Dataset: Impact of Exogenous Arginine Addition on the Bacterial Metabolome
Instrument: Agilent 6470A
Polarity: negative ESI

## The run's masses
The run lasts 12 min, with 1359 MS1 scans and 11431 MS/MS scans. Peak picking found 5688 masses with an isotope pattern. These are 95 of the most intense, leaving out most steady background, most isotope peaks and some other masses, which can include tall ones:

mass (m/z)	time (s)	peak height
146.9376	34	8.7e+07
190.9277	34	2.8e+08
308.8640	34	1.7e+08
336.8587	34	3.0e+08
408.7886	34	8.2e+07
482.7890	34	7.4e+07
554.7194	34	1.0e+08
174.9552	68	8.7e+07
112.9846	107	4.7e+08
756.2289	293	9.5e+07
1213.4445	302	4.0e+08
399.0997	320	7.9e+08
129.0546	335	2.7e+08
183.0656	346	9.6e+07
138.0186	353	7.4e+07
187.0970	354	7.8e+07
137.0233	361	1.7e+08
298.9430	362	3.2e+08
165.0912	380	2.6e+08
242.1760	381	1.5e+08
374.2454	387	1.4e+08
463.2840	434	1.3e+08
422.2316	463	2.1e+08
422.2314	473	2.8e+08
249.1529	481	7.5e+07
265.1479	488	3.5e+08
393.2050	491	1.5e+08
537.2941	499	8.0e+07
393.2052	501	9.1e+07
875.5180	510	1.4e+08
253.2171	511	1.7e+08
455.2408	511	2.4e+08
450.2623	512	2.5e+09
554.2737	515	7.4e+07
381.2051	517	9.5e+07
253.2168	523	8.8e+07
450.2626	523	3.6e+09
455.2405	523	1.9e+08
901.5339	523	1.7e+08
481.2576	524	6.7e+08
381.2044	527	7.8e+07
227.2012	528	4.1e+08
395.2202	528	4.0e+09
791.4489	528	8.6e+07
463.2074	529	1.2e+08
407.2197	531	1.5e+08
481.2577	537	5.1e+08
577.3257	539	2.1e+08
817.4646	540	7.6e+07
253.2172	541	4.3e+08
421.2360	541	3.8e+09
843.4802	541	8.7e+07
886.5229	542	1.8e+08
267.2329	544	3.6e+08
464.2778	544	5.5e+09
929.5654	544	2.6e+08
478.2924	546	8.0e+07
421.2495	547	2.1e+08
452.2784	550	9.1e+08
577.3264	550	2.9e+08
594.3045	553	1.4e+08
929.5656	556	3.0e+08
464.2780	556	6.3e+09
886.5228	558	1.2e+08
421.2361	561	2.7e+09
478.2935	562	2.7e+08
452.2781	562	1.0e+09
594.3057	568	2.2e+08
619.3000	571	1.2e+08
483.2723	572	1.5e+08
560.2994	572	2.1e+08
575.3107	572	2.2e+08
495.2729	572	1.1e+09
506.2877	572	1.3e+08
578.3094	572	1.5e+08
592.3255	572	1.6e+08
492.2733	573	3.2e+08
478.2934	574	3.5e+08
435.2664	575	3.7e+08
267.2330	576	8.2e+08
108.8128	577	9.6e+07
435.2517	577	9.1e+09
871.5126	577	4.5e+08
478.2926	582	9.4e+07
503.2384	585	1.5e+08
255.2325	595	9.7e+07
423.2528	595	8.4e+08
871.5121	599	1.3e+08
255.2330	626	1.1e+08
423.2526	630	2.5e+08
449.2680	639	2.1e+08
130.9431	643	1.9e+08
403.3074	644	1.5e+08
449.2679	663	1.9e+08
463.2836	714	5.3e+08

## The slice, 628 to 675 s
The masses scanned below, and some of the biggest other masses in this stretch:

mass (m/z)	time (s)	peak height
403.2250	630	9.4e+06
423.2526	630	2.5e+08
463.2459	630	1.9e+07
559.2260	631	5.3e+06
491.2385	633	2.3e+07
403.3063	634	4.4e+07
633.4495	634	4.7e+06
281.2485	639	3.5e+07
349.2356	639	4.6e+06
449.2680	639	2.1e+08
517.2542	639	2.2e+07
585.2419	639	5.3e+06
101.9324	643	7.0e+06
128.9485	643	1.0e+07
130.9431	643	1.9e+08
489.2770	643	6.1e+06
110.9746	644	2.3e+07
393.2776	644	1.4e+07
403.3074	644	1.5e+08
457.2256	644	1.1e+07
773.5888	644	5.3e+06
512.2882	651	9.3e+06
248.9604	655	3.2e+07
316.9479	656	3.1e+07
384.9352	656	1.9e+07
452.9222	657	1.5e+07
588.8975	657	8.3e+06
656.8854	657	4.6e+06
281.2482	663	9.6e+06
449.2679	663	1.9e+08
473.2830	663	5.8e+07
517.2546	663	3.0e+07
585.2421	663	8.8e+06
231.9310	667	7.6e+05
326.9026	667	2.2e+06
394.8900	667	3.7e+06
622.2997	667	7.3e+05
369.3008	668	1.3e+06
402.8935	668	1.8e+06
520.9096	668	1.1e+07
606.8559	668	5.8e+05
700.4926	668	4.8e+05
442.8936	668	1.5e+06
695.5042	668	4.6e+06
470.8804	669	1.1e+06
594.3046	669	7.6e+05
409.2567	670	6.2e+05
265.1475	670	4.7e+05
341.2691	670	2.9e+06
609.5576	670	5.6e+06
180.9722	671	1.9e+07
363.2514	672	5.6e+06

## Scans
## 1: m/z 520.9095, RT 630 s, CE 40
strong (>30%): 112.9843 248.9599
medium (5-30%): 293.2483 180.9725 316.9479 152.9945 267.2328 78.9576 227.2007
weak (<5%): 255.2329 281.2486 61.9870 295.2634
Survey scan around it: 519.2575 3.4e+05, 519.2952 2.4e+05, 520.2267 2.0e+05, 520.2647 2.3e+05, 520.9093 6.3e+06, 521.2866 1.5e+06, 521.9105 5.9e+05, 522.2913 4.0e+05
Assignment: Reads as inorganic or metal-containing ion.

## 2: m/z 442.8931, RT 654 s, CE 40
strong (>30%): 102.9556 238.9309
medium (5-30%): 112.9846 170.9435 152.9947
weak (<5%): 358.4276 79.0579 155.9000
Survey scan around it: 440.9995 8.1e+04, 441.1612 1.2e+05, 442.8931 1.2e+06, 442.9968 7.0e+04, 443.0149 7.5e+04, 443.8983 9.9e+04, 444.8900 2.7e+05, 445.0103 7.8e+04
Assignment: Reads as inorganic or metal-containing ion.

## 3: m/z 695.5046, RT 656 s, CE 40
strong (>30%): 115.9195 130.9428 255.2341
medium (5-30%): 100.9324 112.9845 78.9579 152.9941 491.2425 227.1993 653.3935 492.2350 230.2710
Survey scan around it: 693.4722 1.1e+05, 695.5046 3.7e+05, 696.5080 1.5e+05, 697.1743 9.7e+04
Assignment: Reads as inorganic or metal-containing ion.

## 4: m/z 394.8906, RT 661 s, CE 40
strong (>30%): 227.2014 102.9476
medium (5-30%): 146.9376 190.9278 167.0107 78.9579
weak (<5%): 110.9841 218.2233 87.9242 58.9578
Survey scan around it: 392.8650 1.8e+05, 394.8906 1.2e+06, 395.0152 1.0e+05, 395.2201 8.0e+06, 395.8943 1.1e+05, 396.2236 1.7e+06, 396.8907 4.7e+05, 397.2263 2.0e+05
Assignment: Reads as inorganic or metal-containing ion. This scan alone may not settle the call. The spectrum may be mixed.

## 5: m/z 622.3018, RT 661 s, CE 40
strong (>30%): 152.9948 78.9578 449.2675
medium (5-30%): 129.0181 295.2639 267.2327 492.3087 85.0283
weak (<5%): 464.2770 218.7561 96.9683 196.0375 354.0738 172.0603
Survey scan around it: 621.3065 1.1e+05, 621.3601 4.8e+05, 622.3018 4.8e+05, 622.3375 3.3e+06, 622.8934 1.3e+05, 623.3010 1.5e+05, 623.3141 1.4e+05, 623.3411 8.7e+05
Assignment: Composition C28H49NO12P-; not identified further. Likely class: Glycerophospholipids.
Annotated peaks: 78.9578: O3P-; 85.0283: C4H5O2-; 129.0181: C5H5O4-; 152.9948: C3H6O5P-; 267.2327: C17H31O2-; 295.2639: C19H35O2-; 449.2675: C25H40NO4P-•; 464.2770: C22H43NO7P- loss of C6H6O5; 492.3087: C24H47NO7P- loss of C4H2O5

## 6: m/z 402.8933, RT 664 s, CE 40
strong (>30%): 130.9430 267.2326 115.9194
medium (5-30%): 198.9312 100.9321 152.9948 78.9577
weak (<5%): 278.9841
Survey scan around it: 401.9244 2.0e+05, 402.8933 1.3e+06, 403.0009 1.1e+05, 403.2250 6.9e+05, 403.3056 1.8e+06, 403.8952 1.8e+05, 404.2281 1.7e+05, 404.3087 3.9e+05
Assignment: Reads as inorganic or metal-containing ion. The spectrum may be mixed.

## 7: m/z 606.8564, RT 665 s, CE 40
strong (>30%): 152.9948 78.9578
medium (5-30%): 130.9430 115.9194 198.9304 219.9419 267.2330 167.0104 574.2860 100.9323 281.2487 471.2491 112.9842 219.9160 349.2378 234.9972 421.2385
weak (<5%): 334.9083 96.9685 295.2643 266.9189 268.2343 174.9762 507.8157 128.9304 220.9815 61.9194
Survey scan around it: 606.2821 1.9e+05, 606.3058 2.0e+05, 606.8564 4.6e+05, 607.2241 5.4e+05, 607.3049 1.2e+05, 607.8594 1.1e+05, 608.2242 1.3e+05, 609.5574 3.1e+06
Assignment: Reads as inorganic or metal-containing ion. The spectrum may be mixed.

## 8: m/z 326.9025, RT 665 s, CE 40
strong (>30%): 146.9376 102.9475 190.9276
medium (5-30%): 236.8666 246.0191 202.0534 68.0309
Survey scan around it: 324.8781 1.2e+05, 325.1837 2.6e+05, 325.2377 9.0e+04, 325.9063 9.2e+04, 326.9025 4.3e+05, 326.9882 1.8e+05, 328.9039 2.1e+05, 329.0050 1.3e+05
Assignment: Reads as inorganic or metal-containing ion.

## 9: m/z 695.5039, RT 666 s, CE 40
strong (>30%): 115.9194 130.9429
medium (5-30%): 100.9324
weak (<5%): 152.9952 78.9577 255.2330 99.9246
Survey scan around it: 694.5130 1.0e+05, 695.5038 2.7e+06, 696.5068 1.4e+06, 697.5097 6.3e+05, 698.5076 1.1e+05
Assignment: Reads as inorganic or metal-containing ion.

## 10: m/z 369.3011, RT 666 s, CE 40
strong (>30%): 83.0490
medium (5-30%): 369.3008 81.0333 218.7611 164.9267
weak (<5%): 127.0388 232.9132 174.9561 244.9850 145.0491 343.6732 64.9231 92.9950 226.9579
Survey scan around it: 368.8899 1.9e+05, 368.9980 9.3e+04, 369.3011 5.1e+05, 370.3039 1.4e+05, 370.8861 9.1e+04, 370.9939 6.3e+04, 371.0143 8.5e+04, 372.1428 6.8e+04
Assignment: Likely formula C22H42O4 ([M-H]-, ion C22H41O4-). Likely class: Fatty Acyls.
Possible structures for C22H42O4 [M-H]- (probability): 6-hexadecoxy-6-oxohexanoic acid, CCCCCCCCCCCCCCCCOC(=O)CCCCC(=O)O, p=12%; Di(2-ethylhexyl) adipate, CCCCC(CC)COC(=O)CCCCC(=O)OCC(CC)CCCC, p=10%; 6-(14-methylpentadecoxy)-6-oxohexanoic acid, CC(C)CCCCCCCCCCCCCOC(=O)CCCCC(=O)O, p=6%; other, p=72%
Annotated peaks: 81.0333: C5H5O-; 83.0490: C5H7O-; 127.0388: C6H7O3-; 369.3008: C22H41O4- (precursor)

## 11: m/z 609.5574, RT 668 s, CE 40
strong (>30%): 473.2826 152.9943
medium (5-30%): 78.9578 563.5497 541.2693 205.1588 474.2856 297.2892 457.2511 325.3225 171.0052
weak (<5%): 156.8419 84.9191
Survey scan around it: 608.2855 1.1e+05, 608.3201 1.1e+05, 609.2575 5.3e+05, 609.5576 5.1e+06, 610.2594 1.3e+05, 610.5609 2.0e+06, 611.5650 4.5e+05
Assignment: Tentative composition C37H73N2O4-. Much of the strong signal is not assigned to this ion.

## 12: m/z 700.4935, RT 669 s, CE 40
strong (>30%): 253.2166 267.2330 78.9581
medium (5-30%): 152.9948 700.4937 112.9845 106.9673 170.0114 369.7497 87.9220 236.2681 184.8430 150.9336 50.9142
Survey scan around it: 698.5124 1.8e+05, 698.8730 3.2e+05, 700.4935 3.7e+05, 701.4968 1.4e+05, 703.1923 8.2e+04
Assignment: Composition C38H71NO8P-; not identified further. This scan alone may not settle the call.

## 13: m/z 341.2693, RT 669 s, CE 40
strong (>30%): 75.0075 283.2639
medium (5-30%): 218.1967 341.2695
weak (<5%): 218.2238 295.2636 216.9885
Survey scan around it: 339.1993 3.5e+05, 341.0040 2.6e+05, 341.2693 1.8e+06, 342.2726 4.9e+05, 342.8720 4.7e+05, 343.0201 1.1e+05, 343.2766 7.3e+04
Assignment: Composition C20H37O4-; not identified further.
Annotated peaks: 75.0075: C2H3O3-; 283.2639: C18H35O2- loss of C2H2O2; 341.2695: C20H37O4- (precursor)

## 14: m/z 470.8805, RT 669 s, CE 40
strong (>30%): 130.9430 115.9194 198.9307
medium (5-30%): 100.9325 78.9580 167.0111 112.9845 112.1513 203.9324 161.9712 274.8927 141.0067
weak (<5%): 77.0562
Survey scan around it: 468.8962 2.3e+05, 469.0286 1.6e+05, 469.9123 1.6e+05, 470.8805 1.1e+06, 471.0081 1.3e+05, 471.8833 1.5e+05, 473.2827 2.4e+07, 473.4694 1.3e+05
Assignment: Reads as inorganic or metal-containing ion.

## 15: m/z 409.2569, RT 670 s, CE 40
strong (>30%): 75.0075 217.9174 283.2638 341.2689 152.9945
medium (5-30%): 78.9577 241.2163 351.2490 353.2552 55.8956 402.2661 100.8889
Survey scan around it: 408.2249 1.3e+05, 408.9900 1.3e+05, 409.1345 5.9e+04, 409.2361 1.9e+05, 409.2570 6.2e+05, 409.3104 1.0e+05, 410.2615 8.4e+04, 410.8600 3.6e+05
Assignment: Composition C21H38NaO6-; not identified further. This ion alone may not settle the call.
Annotated peaks: 75.0075: C2H3O3-; 241.2163: C15H29O2- loss of C6H9NaO4; 283.2638: C18H35O2- loss of C3H3NaO4; 341.2689: C20H37O4- loss of CHNaO2; 351.2490: C19H36NaO4- loss of C2H2O2

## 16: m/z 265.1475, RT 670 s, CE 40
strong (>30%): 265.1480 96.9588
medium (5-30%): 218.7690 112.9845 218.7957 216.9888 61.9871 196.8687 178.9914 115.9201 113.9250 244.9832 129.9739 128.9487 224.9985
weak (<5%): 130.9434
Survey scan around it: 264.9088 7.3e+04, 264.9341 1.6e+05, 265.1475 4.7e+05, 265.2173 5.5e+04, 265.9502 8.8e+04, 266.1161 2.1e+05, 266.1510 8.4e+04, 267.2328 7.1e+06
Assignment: Tentative composition C12H25O4S-.

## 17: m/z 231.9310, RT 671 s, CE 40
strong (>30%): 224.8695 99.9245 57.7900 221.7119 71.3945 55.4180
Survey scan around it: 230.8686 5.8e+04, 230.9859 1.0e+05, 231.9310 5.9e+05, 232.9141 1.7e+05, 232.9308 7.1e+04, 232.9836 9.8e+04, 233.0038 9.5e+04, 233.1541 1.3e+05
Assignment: Reads as inorganic or metal-containing ion. This scan alone may not settle the call.

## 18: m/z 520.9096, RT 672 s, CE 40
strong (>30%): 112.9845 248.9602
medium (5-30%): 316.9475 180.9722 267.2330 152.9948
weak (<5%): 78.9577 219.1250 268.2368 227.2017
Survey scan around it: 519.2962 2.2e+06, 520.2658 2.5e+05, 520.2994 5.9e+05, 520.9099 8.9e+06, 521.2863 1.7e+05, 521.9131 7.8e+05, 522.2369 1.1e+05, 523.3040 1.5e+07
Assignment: Reads as inorganic or metal-containing ion.

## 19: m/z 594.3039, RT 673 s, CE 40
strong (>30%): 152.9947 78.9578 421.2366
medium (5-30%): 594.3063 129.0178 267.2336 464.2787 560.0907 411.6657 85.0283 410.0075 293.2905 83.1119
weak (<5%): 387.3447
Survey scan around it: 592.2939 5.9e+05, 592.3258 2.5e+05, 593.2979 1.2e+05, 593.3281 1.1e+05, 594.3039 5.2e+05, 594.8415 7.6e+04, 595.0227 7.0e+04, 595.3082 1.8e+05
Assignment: Composition C27H49NO11P-; not identified further. Likely class: Glycerophospholipids.
Annotated peaks: 78.9578: O3P-; 85.0283: C4H5O2-; 129.0178: C5H5O4-; 152.9947: C3H6O5P-; 387.3447: C23H47O4-; 594.3063: C27H49NO11P- (precursor)

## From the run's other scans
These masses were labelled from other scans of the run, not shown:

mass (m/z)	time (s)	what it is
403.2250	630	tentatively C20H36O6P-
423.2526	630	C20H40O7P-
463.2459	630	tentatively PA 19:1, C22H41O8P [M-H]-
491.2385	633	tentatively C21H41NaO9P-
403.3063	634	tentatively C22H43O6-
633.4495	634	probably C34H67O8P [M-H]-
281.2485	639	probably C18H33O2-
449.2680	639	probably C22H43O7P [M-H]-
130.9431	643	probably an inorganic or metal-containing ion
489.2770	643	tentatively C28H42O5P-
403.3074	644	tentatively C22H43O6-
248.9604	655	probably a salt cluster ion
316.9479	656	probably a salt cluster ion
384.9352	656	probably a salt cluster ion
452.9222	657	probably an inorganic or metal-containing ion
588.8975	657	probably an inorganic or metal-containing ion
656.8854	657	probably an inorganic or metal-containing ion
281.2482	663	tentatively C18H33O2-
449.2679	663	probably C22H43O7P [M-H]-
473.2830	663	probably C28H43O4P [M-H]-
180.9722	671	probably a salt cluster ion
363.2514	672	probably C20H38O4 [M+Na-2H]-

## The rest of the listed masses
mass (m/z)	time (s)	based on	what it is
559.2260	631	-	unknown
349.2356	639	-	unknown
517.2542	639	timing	probably [M-H+HCOONa]- of the molecule that gives 449.2680 (C22H43O7P)
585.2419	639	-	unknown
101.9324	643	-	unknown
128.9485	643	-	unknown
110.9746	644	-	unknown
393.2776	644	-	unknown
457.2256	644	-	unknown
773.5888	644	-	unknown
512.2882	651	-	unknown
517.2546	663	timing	probably [M-H+HCOONa]- of the molecule that gives 449.2679 (C22H43O7P)
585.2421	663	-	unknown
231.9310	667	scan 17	probably an inorganic or metal-containing ion
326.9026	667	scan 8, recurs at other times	probably an inorganic or metal-containing ion (perhaps background, or a peak's tail)
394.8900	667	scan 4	probably an inorganic or metal-containing ion
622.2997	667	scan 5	C28H49NO12P-
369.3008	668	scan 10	probably C22H42O4 [M-H]-
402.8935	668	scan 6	probably an inorganic or metal-containing ion
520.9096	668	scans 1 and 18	probably an inorganic or metal-containing ion
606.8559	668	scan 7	probably an inorganic or metal-containing ion
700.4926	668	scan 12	probably C38H71NO8P-
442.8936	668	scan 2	probably an inorganic or metal-containing ion
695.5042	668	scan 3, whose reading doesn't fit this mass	unknown
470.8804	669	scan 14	probably an inorganic or metal-containing ion
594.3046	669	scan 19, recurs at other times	C27H49NO11P- (perhaps background, or a peak's tail)
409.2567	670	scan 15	probably C21H38NaO6-
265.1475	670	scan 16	tentatively C12H25O4S-
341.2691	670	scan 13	C20H37O4-
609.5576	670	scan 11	tentatively C37H73N2O4- (the spectrum may be mixed)

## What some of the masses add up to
- At 639 s, 2 masses probably come from one molecule, C22H43O7P: 449.2680 [M-H]- and 517.2542 [M-H+HCOONa]-.
- At 663 s, 2 masses probably come from one molecule, C22H43O7P: 449.2679 [M-H]- and 517.2546 [M-H+HCOONa]-.